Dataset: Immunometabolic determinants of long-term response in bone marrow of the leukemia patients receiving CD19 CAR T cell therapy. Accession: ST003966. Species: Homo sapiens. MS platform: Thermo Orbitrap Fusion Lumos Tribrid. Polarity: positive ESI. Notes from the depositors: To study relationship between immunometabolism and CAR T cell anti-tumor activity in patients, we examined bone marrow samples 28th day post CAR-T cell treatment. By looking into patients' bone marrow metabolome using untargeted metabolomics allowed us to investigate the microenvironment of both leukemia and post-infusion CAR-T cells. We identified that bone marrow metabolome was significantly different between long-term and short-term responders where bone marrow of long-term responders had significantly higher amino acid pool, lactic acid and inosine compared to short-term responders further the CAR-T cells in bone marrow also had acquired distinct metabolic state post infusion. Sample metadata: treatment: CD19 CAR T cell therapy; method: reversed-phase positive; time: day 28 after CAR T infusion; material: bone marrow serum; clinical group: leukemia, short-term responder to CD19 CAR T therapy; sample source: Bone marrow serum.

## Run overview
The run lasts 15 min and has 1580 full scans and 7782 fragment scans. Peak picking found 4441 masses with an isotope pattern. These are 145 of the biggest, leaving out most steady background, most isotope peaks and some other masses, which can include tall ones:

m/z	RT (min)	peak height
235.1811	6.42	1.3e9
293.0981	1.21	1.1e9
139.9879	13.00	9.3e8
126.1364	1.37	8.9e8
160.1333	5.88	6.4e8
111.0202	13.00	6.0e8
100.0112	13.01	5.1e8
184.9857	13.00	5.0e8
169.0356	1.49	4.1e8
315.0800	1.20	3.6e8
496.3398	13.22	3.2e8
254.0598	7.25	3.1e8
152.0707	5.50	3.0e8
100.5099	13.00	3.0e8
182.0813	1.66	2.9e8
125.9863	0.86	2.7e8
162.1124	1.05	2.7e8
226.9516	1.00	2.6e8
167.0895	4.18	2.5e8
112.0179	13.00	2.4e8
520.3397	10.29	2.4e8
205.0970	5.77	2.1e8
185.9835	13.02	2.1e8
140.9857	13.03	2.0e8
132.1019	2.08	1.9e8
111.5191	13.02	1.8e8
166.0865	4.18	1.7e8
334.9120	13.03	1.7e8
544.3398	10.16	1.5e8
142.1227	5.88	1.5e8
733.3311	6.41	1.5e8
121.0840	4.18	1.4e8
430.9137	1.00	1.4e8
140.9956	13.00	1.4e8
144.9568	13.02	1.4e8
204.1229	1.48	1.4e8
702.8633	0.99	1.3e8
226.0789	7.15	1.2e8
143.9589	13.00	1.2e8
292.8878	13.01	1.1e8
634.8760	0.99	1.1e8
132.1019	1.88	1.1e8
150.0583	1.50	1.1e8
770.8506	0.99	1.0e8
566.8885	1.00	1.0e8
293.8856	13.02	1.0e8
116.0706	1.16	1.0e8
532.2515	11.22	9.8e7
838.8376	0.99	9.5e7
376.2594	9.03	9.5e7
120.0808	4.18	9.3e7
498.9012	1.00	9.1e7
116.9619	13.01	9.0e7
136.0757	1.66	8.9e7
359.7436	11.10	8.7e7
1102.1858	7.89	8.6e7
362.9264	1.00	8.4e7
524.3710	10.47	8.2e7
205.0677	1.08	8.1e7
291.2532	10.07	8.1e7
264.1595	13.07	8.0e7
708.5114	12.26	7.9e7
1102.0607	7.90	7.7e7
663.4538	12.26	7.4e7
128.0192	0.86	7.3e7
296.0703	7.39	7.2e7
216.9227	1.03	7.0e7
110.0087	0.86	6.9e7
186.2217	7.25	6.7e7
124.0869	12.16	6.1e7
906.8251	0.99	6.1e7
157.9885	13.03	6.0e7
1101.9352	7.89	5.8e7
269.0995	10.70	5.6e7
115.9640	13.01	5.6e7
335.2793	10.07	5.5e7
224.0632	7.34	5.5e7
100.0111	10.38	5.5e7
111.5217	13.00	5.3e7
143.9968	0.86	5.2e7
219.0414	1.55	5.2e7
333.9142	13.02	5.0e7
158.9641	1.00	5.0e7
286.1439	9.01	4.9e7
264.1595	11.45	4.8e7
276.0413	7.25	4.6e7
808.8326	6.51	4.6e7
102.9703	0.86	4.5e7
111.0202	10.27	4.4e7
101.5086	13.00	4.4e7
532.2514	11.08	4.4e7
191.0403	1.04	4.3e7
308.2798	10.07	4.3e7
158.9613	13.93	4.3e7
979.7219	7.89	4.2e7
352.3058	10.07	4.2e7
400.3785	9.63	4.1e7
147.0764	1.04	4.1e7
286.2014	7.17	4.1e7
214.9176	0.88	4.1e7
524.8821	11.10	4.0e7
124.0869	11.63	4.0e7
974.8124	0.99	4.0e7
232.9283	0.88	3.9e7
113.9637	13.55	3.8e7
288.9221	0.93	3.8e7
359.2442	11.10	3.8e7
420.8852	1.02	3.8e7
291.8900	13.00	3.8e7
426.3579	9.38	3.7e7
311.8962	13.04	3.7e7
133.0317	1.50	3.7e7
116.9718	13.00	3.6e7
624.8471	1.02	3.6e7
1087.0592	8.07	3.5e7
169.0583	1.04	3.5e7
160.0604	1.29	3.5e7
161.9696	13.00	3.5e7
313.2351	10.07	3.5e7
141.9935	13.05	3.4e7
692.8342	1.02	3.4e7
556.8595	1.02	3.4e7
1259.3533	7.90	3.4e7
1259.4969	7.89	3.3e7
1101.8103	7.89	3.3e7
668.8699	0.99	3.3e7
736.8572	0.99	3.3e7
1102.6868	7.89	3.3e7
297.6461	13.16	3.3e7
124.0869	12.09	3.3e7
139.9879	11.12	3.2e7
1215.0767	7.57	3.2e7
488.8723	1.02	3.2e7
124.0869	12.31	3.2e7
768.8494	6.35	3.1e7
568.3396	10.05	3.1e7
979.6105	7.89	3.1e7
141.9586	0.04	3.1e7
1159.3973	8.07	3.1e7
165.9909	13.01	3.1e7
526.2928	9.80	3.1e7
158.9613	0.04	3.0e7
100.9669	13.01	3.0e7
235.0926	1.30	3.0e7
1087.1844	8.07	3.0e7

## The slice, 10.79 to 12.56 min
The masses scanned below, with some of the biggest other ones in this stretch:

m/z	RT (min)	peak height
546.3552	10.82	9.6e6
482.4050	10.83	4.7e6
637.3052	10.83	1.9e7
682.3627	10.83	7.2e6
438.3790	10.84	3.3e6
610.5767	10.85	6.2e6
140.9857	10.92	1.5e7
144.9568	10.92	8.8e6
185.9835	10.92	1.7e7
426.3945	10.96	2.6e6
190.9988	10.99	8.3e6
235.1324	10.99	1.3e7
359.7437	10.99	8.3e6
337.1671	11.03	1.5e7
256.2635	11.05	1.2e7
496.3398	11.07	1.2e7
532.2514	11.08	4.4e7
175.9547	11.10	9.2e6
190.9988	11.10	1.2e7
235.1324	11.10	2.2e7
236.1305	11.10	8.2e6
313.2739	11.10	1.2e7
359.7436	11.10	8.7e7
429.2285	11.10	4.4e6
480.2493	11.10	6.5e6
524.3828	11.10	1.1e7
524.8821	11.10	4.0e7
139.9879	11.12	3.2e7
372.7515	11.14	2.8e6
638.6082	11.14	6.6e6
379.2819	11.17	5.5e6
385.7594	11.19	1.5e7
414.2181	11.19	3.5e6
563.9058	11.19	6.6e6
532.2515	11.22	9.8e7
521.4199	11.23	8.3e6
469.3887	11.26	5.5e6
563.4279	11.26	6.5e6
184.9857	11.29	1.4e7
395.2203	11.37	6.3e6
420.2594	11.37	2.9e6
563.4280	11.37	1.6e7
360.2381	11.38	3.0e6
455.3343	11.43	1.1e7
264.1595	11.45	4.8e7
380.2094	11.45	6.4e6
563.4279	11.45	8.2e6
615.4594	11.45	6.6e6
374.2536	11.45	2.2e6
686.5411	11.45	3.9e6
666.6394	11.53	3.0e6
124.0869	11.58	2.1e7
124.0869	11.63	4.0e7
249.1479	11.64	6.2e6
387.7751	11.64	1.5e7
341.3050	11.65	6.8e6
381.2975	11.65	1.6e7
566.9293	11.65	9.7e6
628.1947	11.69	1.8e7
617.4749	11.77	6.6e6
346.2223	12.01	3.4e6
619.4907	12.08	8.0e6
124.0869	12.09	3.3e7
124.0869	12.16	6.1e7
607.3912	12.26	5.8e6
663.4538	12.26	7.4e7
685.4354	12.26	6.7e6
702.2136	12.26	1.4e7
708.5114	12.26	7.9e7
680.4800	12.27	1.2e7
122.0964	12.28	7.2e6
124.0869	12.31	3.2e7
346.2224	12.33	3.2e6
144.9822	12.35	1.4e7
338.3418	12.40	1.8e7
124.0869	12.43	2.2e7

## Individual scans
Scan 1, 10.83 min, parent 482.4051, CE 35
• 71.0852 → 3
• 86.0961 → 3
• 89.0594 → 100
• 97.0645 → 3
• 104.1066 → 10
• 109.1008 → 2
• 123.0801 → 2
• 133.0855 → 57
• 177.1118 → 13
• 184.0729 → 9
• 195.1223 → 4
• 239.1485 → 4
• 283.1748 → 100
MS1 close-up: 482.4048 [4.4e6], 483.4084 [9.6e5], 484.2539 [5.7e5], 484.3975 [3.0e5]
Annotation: Likely formula C25H52O7 ([M+NH4]+, ion C25H56NO7+).
Fragment ions:
- 283.1748 C12H27O7+
Ranked candidates for C25H52O7 [M+NH4]+:
- CCCCCCCCCCCCCOCCOCCOCCOCCOCCOCCO (28%)
- CCCCCCCCCCCC(C)OCCOCCOCCOCCOCCOCCO (in silico) (6%)
- none of these (66%)

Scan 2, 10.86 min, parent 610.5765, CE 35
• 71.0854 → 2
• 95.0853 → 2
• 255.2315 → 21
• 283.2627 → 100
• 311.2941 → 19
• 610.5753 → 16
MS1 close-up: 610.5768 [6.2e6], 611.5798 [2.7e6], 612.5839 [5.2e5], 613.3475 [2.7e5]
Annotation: The ion is C38H76NO4+.
Fragment ions:
- 255.2315 C16H31O2+
- 283.2627 C18H35O2+
- 311.2941 C20H39O2+
- 610.5753 C38H76NO4+ precursor

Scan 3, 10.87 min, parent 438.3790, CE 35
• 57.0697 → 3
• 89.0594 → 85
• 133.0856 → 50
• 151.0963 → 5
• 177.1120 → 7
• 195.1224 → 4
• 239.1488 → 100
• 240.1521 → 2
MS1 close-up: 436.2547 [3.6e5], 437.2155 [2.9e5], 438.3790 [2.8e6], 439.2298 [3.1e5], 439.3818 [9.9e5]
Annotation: Likely formula C23H48O6 ([M+NH4]+, ion C23H52NO6+).
Fragment ions:
- 151.0963 C6H15O4+
- 195.1224 C8H19O5+
- 239.1488 C10H23O6+
Ranked candidates for C23H48O6 [M+NH4]+:
- 2-[2-[2-[2-(2-tridecoxyethoxy)ethoxy]ethoxy]ethoxy]ethanol, CCCCCCCCCCCCCOCCOCCOCCOCCOCCO (22%)
- CCCCCCCCCCCC(C)OCCOCCOCCOCCOCCO (in silico) (5%)
- none of these (73%)

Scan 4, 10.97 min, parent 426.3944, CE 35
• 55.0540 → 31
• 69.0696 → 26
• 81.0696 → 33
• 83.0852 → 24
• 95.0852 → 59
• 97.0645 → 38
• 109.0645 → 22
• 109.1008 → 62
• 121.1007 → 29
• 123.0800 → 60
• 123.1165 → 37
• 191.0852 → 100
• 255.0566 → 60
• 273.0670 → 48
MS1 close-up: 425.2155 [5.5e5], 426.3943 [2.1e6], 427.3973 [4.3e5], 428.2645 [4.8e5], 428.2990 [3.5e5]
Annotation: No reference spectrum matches. Formula: undetermined. Fragments with one fitting formula: 123.1165 C9H15+, 123.0800 C8H11O+, 121.1007 C9H13+, 109.1008 C8H13+, 109.0645 C7H9O+, 97.0645 C6H9O+, 95.0852 C7H11+, 83.0852 C6H11+, 81.0696 C6H9+, 69.0696 C5H9+, 55.0540 C4H7+.

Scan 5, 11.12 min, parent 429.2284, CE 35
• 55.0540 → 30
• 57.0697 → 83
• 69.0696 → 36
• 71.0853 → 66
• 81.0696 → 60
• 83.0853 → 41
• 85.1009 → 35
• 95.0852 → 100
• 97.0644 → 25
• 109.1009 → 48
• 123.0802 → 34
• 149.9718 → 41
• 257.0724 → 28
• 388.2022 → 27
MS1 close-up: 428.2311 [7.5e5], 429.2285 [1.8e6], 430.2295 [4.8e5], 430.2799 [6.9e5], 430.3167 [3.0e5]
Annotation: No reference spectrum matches. Formula candidates: C26H29N4O2+ 0.62. Top candidate: [M+H]+ of C26H28N4O2. Under C26H29N4O2+: fragments: 123.0802 C8H11O+, 109.1009 C8H13+, 97.0644 C6H9O+, 95.0852 C7H11+, 85.1009 C6H13+, 83.0853 C6H11+, 81.0696 C6H9+, 71.0853 C5H11+, 69.0696 C5H9+, 57.0697 C4H9+, 55.0540 C4H7+.

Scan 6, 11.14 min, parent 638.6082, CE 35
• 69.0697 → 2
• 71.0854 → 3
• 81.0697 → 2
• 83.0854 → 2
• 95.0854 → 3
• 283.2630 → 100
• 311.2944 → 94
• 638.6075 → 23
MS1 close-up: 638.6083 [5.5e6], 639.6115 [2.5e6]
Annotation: The ion is C40H80NO4+.
Fragment ions:
- 283.2630 C18H35O2+
- 311.2944 C20H39O2+
- 638.6075 C40H80NO4+ precursor

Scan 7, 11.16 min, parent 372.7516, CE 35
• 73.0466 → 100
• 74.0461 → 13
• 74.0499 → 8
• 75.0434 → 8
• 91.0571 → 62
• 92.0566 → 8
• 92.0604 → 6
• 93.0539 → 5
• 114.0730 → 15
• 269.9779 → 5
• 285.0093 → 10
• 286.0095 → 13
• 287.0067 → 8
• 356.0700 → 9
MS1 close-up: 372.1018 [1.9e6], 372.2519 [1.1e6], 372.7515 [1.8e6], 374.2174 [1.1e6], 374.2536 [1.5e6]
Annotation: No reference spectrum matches. Formula: undetermined. Fragments with one fitting formula: 93.0539 C3H9O3+, 75.0434 C3H7O2+. The spectrum may be mixed.

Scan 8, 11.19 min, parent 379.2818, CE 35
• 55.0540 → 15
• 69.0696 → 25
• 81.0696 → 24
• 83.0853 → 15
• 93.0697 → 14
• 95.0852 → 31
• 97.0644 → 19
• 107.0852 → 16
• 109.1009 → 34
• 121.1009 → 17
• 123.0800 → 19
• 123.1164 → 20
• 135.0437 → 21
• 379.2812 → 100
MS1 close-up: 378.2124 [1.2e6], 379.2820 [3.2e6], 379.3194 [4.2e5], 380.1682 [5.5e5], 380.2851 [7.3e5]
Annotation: Likely formula C21H40O4 ([M+Na]+, ion C21H40NaO4+).
Fragment ions:
- 55.0540 C4H7+
- 69.0696 C5H9+
- 81.0696 C6H9+
- 83.0853 C6H11+
- 93.0697 C7H9+
- 95.0852 C7H11+
- 97.0644 C6H9O+
- 107.0852 C8H11+
- 109.1009 C8H13+
- 121.1009 C9H13+
- 123.0800 C8H11O+
- 123.1164 C9H15+
- 379.2812 C21H40NaO4+ precursor

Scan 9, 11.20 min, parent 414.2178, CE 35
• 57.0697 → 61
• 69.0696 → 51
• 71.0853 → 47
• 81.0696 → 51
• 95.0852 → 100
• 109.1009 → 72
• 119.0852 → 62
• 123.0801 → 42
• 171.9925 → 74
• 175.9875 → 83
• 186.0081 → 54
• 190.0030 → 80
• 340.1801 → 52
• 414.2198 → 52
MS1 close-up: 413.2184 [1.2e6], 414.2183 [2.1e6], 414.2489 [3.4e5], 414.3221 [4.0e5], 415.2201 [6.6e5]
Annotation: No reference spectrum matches. Formula: undetermined. Fragments with one fitting formula: 123.0801 C8H11O+, 119.0852 C9H11+, 109.1009 C8H13+, 95.0852 C7H11+, 81.0696 C6H9+, 71.0853 C5H11+, 69.0696 C5H9+, 57.0697 C4H9+.

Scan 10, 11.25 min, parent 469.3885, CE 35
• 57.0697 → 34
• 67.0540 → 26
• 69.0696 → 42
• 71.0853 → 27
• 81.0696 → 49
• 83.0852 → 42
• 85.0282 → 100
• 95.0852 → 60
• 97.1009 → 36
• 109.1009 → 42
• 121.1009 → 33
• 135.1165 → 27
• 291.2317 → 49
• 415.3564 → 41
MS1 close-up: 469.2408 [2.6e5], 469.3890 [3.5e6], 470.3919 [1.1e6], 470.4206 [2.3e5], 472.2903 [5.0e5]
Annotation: C28H53O5+ fits the precursor's mass; [M+H]+ of C28H52O5. Structure not assigned.
Fragment ions:
- 57.0697 C4H9+
- 67.0540 C5H7+
- 69.0696 C5H9+
- 71.0853 C5H11+
- 81.0696 C6H9+
- 83.0852 C6H11+
- 85.0282 C4H5O2+
- 95.0852 C7H11+
- 97.1009 C7H13+
- 109.1009 C8H13+
- 121.1009 C9H13+
- 135.1165 C10H15+
- 415.3564 C28H47O2+ loss of 3 H2O

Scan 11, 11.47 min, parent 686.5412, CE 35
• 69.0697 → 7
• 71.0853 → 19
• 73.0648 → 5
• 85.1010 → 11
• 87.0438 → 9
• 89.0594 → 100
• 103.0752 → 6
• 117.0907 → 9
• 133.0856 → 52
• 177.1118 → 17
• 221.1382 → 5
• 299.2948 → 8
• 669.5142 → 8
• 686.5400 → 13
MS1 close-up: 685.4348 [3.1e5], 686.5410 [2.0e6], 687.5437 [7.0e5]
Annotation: Tentatively CCCCCCCCCCCCCCCOCCOCCOCCOCCOCCOCCOCCOCCOCCOCCO or a related isomer (C35H72O11, [M+NH4]+).
Fragment ions:
- 69.0697 C5H9+
- 71.0853 C5H11+
- 73.0648 C4H9O+
- 85.1010 C6H13+
- 87.0438 C4H7O2+
- 89.0594 C4H9O2+
- 103.0752 C5H11O2+
- 117.0907 C6H13O2+
- 133.0856 C6H13O3+
- 177.1118 C8H17O4+
- 221.1382 C10H21O5+
- 669.5142 C35H73O11+ loss of NH3
- 686.5400 C35H76NO11+ precursor
Ranked candidates for C35H72O11 [M+NH4]+:
- CCCCCCCCCCCCCCCOCCOCCOCCOCCOCCOCCOCCOCCOCCOCCO (40%)
- none of these (60%)

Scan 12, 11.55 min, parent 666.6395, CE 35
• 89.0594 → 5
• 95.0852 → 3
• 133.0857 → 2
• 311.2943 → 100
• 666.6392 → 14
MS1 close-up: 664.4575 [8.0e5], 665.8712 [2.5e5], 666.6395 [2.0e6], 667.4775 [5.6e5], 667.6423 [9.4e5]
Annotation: Tentative composition C42H84NO4+.
Fragment ions:
- 311.2943 C20H39O2+
- 666.6392 C42H84NO4+ precursor

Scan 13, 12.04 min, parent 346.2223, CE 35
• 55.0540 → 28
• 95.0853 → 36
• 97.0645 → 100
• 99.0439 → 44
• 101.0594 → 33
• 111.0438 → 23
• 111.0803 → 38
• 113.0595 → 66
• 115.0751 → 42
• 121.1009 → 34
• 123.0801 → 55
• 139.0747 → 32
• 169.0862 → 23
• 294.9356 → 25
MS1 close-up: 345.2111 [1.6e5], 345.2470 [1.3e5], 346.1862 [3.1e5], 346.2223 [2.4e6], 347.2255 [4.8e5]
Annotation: Tentative composition C17H32NO6+.
Fragment ions:
- 55.0540 C4H7+
- 95.0853 C7H11+
- 97.0645 C6H9O+
- 99.0439 C5H7O2+
- 101.0594 C5H9O2+
- 111.0438 C6H7O2+
- 111.0803 C7H11O+
- 113.0595 C6H9O2+
- 115.0751 C6H11O2+
- 121.1009 C9H13+
- 123.0801 C8H11O+
- 139.0747 C8H11O2+
- 169.0862 C9H13O3+

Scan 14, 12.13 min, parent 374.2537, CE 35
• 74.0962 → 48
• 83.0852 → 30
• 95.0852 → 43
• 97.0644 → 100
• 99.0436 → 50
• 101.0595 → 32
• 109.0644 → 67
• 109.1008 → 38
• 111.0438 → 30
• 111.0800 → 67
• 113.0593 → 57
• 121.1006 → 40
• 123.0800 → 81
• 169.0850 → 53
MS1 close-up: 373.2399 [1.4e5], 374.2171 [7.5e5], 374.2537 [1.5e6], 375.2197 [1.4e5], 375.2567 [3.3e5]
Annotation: The ion is C19H36NO6+.
Fragment ions:
- 83.0852 C6H11+
- 95.0852 C7H11+
- 97.0644 C6H9O+
- 99.0436 C5H7O2+
- 101.0595 C5H9O2+
- 109.0644 C7H9O+
- 109.1008 C8H13+
- 111.0438 C6H7O2+
- 111.0800 C7H11O+
- 113.0593 C6H9O2+
- 121.1006 C9H13+
- 123.0800 C8H11O+
- 169.0850 C9H13O3+

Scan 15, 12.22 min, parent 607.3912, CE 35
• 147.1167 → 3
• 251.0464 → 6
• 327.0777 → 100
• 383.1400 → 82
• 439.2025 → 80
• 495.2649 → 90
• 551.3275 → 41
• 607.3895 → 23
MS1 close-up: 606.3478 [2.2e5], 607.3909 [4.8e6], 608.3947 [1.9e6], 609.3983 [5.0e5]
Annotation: Likely formula C38H55O4P ([M+H]+, ion C38H56O4P+). Class: Organic phosphoric acids and derivatives.
Fragment ions:
- 251.0464 C12H12O4P+
- 327.0777 C18H16O4P+
- 383.1400 C22H24O4P+
- 439.2025 C26H32O4P+
- 495.2649 C30H40O4P+
- 551.3275 C34H48O4P+ loss of C4H8
- 607.3895 C38H56O4P+ precursor
Ranked candidates for C38H55O4P [M+H]+:
- CC(C)(C)c1ccc(OP(=O)(Oc2ccc(C(C)(C)C)cc2C(C)(C)C)Oc2ccc(C(C)(C)C)cc2C(C)(C)C)cc1 (in silico) (15%)
- (2-tert-butylphenyl) bis(2,4-ditert-butylphenyl) phosphate, CC(C)(C)c1ccc(OP(=O)(Oc2ccccc2C(C)(C)C)Oc2ccc(C(C)(C)C)cc2C(C)(C)C)c(C(C)(C)C)c1 (14%)
- none of these (71%)

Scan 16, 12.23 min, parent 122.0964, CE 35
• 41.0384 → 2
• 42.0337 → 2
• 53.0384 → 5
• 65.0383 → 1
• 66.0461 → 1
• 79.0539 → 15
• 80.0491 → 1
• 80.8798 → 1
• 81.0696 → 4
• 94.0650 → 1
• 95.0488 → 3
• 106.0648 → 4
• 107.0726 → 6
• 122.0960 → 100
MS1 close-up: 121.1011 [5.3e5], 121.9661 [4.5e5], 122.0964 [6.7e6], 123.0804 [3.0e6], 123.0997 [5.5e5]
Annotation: Likely formula C8H11N ([M+H]+, ion C8H12N+).
Fragment ions:
- 41.0384 C3H5+ loss of C5H7N
- 42.0337 C2H4N+ loss of C6H8
- 53.0384 C4H5+ loss of C4H7N
- 65.0383 C5H5+ loss of C3H7N
- 79.0539 C6H7+ loss of C2H5N
- 81.0696 C6H9+ loss of C2H3N
- 94.0650 C6H8N+ loss of C2H4
- 106.0648 C7H8N+ loss of CH4
- 107.0726 C7H9N+•
- 122.0960 C8H12N+ precursor
Ranked candidates for C8H11N [M+H]+:
- 2,4,6-Trimethylpyridine, Cc1cc(C)nc(C)c1 (28%)
- 2,3,6-trimethylpyridine, Cc1ccc(C)c(C)n1 (15%)
- none of these (57%)

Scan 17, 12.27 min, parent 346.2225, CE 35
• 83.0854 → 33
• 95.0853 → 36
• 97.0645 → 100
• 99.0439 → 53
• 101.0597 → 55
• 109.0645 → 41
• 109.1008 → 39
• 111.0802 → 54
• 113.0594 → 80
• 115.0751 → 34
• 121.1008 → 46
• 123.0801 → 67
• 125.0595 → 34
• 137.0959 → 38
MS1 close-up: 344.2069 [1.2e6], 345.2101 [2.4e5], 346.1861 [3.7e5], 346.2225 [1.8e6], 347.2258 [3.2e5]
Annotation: The ion is C17H32NO6+.
Fragment ions:
- 83.0854 C6H11+
- 95.0853 C7H11+
- 97.0645 C6H9O+
- 99.0439 C5H7O2+
- 101.0597 C5H9O2+
- 109.0645 C7H9O+
- 109.1008 C8H13+
- 111.0802 C7H11O+
- 113.0594 C6H9O2+
- 115.0751 C6H11O2+
- 121.1008 C9H13+
- 123.0801 C8H11O+
- 125.0595 C7H9O2+
- 137.0959 C9H13O+

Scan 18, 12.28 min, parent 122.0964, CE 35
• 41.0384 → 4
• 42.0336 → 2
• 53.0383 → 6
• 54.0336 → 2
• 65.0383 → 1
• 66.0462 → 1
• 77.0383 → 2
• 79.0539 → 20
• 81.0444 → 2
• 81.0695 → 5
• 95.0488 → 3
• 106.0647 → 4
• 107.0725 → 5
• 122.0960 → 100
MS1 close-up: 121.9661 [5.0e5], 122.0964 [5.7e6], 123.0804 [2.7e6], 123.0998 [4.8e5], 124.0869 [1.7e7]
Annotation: Likely formula C8H11N ([M+H]+, ion C8H12N+).
Fragment ions:
- 41.0384 C3H5+ loss of C5H7N
- 42.0336 C2H4N+ loss of C6H8
- 53.0383 C4H5+ loss of C4H7N
- 54.0336 C3H4N+ loss of C5H8
- 65.0383 C5H5+ loss of C3H7N
- 77.0383 C6H5+ loss of C2H7N
- 79.0539 C6H7+ loss of C2H5N
- 81.0695 C6H9+ loss of C2H3N
- 106.0647 C7H8N+ loss of CH4
- 107.0725 C7H9N+•
- 122.0960 C8H12N+ precursor
Ranked candidates for C8H11N [M+H]+:
- 2,4,6-Trimethylpyridine, Cc1cc(C)nc(C)c1 (29%)
- 2,3,6-trimethylpyridine, Cc1ccc(C)c(C)n1 (15%)
- none of these (56%)

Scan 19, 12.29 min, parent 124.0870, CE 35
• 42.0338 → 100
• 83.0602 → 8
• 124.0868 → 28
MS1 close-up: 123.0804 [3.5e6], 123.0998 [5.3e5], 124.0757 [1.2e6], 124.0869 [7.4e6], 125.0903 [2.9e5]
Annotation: The ion is C6H10N3+.
Fragment ions:
- 42.0338 C2H4N+ loss of C4H6N2
- 83.0602 C4H7N2+ loss of C2H3N
- 124.0868 C6H10N3+ precursor

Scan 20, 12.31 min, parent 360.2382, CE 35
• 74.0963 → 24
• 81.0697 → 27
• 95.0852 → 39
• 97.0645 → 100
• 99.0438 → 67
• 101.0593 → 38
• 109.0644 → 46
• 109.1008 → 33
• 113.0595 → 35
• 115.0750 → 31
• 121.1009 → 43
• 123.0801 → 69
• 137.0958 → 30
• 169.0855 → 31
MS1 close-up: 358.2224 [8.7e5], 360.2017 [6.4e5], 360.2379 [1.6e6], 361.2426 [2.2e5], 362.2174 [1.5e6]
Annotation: The ion is C18H34NO6+.
Fragment ions:
- 81.0697 C6H9+
- 95.0852 C7H11+
- 97.0645 C6H9O+
- 99.0438 C5H7O2+
- 101.0593 C5H9O2+
- 109.0644 C7H9O+
- 109.1008 C8H13+
- 113.0595 C6H9O2+
- 115.0750 C6H11O2+
- 121.1009 C9H13+
- 123.0801 C8H11O+
- 137.0958 C9H13O+
- 169.0855 C9H13O3+

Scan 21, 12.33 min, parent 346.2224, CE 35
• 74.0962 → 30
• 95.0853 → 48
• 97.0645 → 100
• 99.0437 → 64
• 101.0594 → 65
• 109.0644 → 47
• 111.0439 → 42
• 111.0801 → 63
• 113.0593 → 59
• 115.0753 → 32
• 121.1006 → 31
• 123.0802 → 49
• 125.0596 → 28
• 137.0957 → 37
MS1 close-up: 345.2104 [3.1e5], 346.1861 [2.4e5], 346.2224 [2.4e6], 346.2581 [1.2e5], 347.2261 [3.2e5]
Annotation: The ion is C17H32NO6+.
Fragment ions:
- 95.0853 C7H11+
- 97.0645 C6H9O+
- 99.0437 C5H7O2+
- 101.0594 C5H9O2+
- 109.0644 C7H9O+
- 111.0439 C6H7O2+
- 111.0801 C7H11O+
- 113.0593 C6H9O2+
- 115.0753 C6H11O2+
- 121.1006 C9H13+
- 123.0802 C8H11O+
- 125.0596 C7H9O2+
- 137.0957 C9H13O+

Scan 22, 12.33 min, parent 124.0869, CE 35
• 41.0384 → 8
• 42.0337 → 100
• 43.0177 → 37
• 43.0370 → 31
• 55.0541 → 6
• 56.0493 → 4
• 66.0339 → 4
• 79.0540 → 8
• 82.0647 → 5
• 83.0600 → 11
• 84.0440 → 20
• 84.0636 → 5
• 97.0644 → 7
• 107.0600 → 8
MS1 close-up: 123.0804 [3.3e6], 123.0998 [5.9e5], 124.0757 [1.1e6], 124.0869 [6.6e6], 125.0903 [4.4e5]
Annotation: The ion is C6H10N3+.
Fragment ions:
- 41.0384 C3H5+ loss of C3H5N3
- 42.0337 C2H4N+ loss of C4H6N2
- 55.0541 C4H7+ loss of C2H3N3
- 82.0647 C5H8N+ loss of CH2N2
- 83.0600 C4H7N2+ loss of C2H3N
- 107.0600 C6H7N2+ loss of NH3
Ranked candidates for C6H9N3 [M+H]+:
- 2,4,6-trimethyl-1,3,5-triazine, Cc1nc(C)nc(C)n1 (10%)
- 2-amino-4,6-dimethylpyrimidine, Cc1cc(C)nc(N)n1 (3%)
- none of these (87%)

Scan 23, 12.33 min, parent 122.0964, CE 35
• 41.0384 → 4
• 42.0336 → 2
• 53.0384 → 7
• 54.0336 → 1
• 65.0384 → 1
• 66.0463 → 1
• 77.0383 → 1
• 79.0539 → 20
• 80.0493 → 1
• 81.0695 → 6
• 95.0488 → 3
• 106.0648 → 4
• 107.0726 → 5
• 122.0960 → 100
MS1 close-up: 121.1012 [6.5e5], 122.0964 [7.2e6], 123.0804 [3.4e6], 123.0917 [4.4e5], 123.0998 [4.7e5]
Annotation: Likely formula C8H11N ([M+H]+, ion C8H12N+). Class: Pyridines and derivatives.
Fragment ions:
- 41.0384 C3H5+ loss of C5H7N
- 42.0336 C2H4N+ loss of C6H8
- 53.0384 C4H5+ loss of C4H7N
- 54.0336 C3H4N+ loss of C5H8
- 65.0384 C5H5+ loss of C3H7N
- 77.0383 C6H5+ loss of C2H7N
- 79.0539 C6H7+ loss of C2H5N
- 80.0493 C5H6N+ loss of C3H6
- 81.0695 C6H9+ loss of C2H3N
- 106.0648 C7H8N+ loss of CH4
- 107.0726 C7H9N+•
- 122.0960 C8H12N+ precursor
Ranked candidates for C8H11N [M+H]+:
- 2,4,6-Trimethylpyridine, Cc1cc(C)nc(C)c1 (28%)
- 2,3,6-trimethylpyridine, Cc1ccc(C)c(C)n1 (15%)
- none of these (57%)

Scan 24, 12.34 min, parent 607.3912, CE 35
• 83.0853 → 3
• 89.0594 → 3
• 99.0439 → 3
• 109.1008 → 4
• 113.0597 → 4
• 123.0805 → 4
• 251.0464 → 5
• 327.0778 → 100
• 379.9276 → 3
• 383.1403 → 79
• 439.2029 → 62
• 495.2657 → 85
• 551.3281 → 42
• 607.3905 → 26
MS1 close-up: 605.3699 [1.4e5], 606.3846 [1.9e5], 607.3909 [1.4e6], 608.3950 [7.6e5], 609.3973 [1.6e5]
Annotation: Likely formula C38H55O4P ([M+H]+, ion C38H56O4P+). Class: Organic phosphoric acids and derivatives.
Fragment ions:
- 109.1008 C8H13+
- 251.0464 C12H12O4P+
- 327.0778 C18H16O4P+
- 383.1403 C22H24O4P+
- 439.2029 C26H32O4P+
- 495.2657 C30H40O4P+
- 551.3281 C34H48O4P+ loss of C4H8
- 607.3905 C38H56O4P+ precursor
Ranked candidates for C38H55O4P [M+H]+:
- CC(C)(C)c1ccc(OP(=O)(Oc2ccc(C(C)(C)C)cc2C(C)(C)C)Oc2ccc(C(C)(C)C)cc2C(C)(C)C)cc1 (in silico) (15%)
- (2-tert-butylphenyl) bis(2,4-ditert-butylphenyl) phosphate, CC(C)(C)c1ccc(OP(=O)(Oc2ccccc2C(C)(C)C)Oc2ccc(C(C)(C)C)cc2C(C)(C)C)c(C(C)(C)C)c1 (14%)
- none of these (71%)

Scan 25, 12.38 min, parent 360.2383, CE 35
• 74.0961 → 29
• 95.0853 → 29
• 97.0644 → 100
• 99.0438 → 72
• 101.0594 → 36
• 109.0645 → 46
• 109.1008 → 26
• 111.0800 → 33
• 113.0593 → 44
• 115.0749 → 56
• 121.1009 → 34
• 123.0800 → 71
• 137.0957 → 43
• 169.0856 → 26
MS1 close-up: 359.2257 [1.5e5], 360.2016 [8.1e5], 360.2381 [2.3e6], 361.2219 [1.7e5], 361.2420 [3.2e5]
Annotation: The ion is C18H34NO6+.
Fragment ions:
- 95.0853 C7H11+
- 97.0644 C6H9O+
- 99.0438 C5H7O2+
- 101.0594 C5H9O2+
- 109.0645 C7H9O+
- 109.1008 C8H13+
- 111.0800 C7H11O+
- 113.0593 C6H9O2+
- 115.0749 C6H11O2+
- 121.1009 C9H13+
- 123.0800 C8H11O+
- 137.0957 C9H13O+
- 169.0856 C9H13O3+

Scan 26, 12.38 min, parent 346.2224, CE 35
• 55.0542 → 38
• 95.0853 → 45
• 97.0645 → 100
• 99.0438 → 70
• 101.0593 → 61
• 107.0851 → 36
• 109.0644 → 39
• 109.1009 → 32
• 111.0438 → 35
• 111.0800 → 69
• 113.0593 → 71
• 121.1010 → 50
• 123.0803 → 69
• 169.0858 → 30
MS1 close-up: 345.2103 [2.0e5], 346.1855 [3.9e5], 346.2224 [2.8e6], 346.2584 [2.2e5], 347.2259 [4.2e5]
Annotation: The ion is C17H32NO6+.
Fragment ions:
- 55.0542 C4H7+
- 95.0853 C7H11+
- 97.0645 C6H9O+
- 99.0438 C5H7O2+
- 101.0593 C5H9O2+
- 107.0851 C8H11+
- 109.0644 C7H9O+
- 109.1009 C8H13+
- 111.0438 C6H7O2+
- 111.0800 C7H11O+
- 113.0593 C6H9O2+
- 121.1010 C9H13+
- 123.0803 C8H11O+
- 169.0858 C9H13O3+

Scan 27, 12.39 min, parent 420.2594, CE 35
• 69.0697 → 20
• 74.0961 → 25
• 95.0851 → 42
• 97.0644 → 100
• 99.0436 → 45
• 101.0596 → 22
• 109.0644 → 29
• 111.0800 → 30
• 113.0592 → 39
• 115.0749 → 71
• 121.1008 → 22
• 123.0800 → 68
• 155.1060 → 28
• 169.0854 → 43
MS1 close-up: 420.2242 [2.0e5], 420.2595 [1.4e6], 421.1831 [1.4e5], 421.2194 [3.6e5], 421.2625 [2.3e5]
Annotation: The ion is C20H38NO8+.
Fragment ions:
- 69.0697 C5H9+
- 95.0851 C7H11+
- 97.0644 C6H9O+
- 99.0436 C5H7O2+
- 101.0596 C5H9O2+
- 109.0644 C7H9O+
- 111.0800 C7H11O+
- 113.0592 C6H9O2+
- 115.0749 C6H11O2+
- 121.1008 C9H13+
- 123.0800 C8H11O+
- 155.1060 C9H15O2+
- 169.0854 C9H13O3+

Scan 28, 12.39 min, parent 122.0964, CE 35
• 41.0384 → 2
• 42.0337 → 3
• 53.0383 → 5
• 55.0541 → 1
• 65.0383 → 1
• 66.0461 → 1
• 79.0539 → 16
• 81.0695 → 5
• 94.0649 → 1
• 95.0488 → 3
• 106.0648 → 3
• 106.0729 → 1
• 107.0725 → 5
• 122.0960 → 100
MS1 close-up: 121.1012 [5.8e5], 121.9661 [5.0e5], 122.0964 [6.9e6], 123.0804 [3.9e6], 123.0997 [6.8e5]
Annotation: The ion is C8H12N+. Class: Pyridines and derivatives.
Fragment ions:
- 41.0384 C3H5+ loss of C5H7N
- 42.0337 C2H4N+ loss of C6H8
- 53.0383 C4H5+ loss of C4H7N
- 55.0541 C4H7+ loss of C4H5N
- 65.0383 C5H5+ loss of C3H7N
- 79.0539 C6H7+ loss of C2H5N
- 81.0695 C6H9+ loss of C2H3N
- 94.0649 C6H8N+ loss of C2H4
- 106.0648 C7H8N+ loss of CH4
- 107.0725 C7H9N+•
- 122.0960 C8H12N+ precursor

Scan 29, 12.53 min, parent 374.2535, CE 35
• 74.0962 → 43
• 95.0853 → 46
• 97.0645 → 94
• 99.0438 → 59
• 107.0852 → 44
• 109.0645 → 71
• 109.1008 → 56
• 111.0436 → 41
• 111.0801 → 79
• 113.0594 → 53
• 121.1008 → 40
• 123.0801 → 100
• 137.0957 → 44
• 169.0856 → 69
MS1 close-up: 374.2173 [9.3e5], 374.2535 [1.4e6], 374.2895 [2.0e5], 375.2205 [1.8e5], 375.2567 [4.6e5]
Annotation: The ion is C19H36NO6+.
Fragment ions:
- 95.0853 C7H11+
- 97.0645 C6H9O+
- 99.0438 C5H7O2+
- 107.0852 C8H11+
- 109.0645 C7H9O+
- 109.1008 C8H13+
- 111.0436 C6H7O2+
- 111.0801 C7H11O+
- 113.0594 C6H9O2+
- 121.1008 C9H13+
- 123.0801 C8H11O+
- 137.0957 C9H13O+
- 169.0856 C9H13O3+

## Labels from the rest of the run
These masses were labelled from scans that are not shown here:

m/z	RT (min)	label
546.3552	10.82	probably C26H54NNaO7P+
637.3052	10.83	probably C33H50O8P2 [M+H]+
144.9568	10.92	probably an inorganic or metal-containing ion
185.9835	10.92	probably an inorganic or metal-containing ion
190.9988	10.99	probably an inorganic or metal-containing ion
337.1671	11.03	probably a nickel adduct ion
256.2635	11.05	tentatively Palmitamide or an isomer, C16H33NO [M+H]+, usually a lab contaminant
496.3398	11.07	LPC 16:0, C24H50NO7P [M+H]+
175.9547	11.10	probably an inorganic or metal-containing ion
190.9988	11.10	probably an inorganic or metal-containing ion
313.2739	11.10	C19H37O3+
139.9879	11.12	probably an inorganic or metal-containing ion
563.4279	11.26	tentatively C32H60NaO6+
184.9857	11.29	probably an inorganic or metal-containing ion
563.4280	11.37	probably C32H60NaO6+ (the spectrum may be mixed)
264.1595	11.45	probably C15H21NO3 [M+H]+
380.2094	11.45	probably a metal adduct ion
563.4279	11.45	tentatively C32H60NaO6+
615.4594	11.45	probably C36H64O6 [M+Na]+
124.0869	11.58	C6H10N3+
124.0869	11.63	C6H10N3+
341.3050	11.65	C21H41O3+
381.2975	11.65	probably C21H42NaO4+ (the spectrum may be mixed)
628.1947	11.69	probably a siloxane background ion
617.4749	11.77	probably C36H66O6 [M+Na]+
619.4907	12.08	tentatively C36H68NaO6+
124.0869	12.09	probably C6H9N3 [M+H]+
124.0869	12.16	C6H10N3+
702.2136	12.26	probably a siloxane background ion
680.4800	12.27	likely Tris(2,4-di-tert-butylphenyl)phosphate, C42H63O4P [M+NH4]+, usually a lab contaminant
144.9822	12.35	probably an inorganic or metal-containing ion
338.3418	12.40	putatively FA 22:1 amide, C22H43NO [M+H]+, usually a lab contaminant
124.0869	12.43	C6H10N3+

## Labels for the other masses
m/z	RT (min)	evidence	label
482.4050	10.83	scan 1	probably C25H52O7 [M+NH4]+
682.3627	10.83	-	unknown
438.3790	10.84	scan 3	probably C23H48O6 [M+NH4]+
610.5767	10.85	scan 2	C38H76NO4+
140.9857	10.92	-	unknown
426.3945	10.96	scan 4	unknown
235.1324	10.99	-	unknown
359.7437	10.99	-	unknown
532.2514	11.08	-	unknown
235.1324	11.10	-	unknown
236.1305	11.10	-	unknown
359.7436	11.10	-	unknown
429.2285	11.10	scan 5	unknown
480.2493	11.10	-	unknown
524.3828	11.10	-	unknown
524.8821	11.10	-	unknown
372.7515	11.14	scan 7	unknown
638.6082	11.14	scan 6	C40H80NO4+
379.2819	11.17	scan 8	probably C21H40O4 [M+Na]+
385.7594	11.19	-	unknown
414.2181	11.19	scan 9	unknown
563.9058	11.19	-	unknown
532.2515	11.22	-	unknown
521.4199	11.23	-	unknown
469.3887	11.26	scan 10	probably C28H52O5 [M+H]+
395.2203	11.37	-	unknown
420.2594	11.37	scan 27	C20H38NO8+
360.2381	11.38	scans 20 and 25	C18H34NO6+
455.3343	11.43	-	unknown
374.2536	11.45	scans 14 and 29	C19H36NO6+
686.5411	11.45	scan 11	tentatively CCCCCCCCCCCCCCCOCCOCCOCCOCCOCCOCCOCCOCCOCCOCCO or an isomer, C35H72O11 [M+NH4]+, usually a lab contaminant
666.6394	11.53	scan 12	tentatively C42H84NO4+
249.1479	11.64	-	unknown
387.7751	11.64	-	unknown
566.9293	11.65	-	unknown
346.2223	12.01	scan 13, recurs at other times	tentatively C17H32NO6+ (perhaps background, or a peak's tail)
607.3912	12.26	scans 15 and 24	probably C38H55O4P [M+H]+
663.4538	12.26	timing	probably [M+H]+ of the molecule that gives 680.4800 (likely Tris(2,4-di-tert-butylphenyl)phosphate), usually a lab contaminant
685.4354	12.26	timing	probably [M+Na]+ of the molecule that gives 680.4800 (likely Tris(2,4-di-tert-butylphenyl)phosphate), usually a lab contaminant
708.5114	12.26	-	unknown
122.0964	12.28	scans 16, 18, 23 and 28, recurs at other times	probably C8H11N [M+H]+ (perhaps background, or a peak's tail)
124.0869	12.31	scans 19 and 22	C6H10N3+
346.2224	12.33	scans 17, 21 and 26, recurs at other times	C17H32NO6+ (perhaps background, or a peak's tail)

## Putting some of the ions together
- At 12.27 min, 3 masses probably come from one molecule, likely Tris(2,4-di-tert-butylphenyl)phosphate (C42H63O4P), usually a lab contaminant: 680.4800 [M+NH4]+, 663.4538 [M+H]+ and 685.4354 [M+Na]+.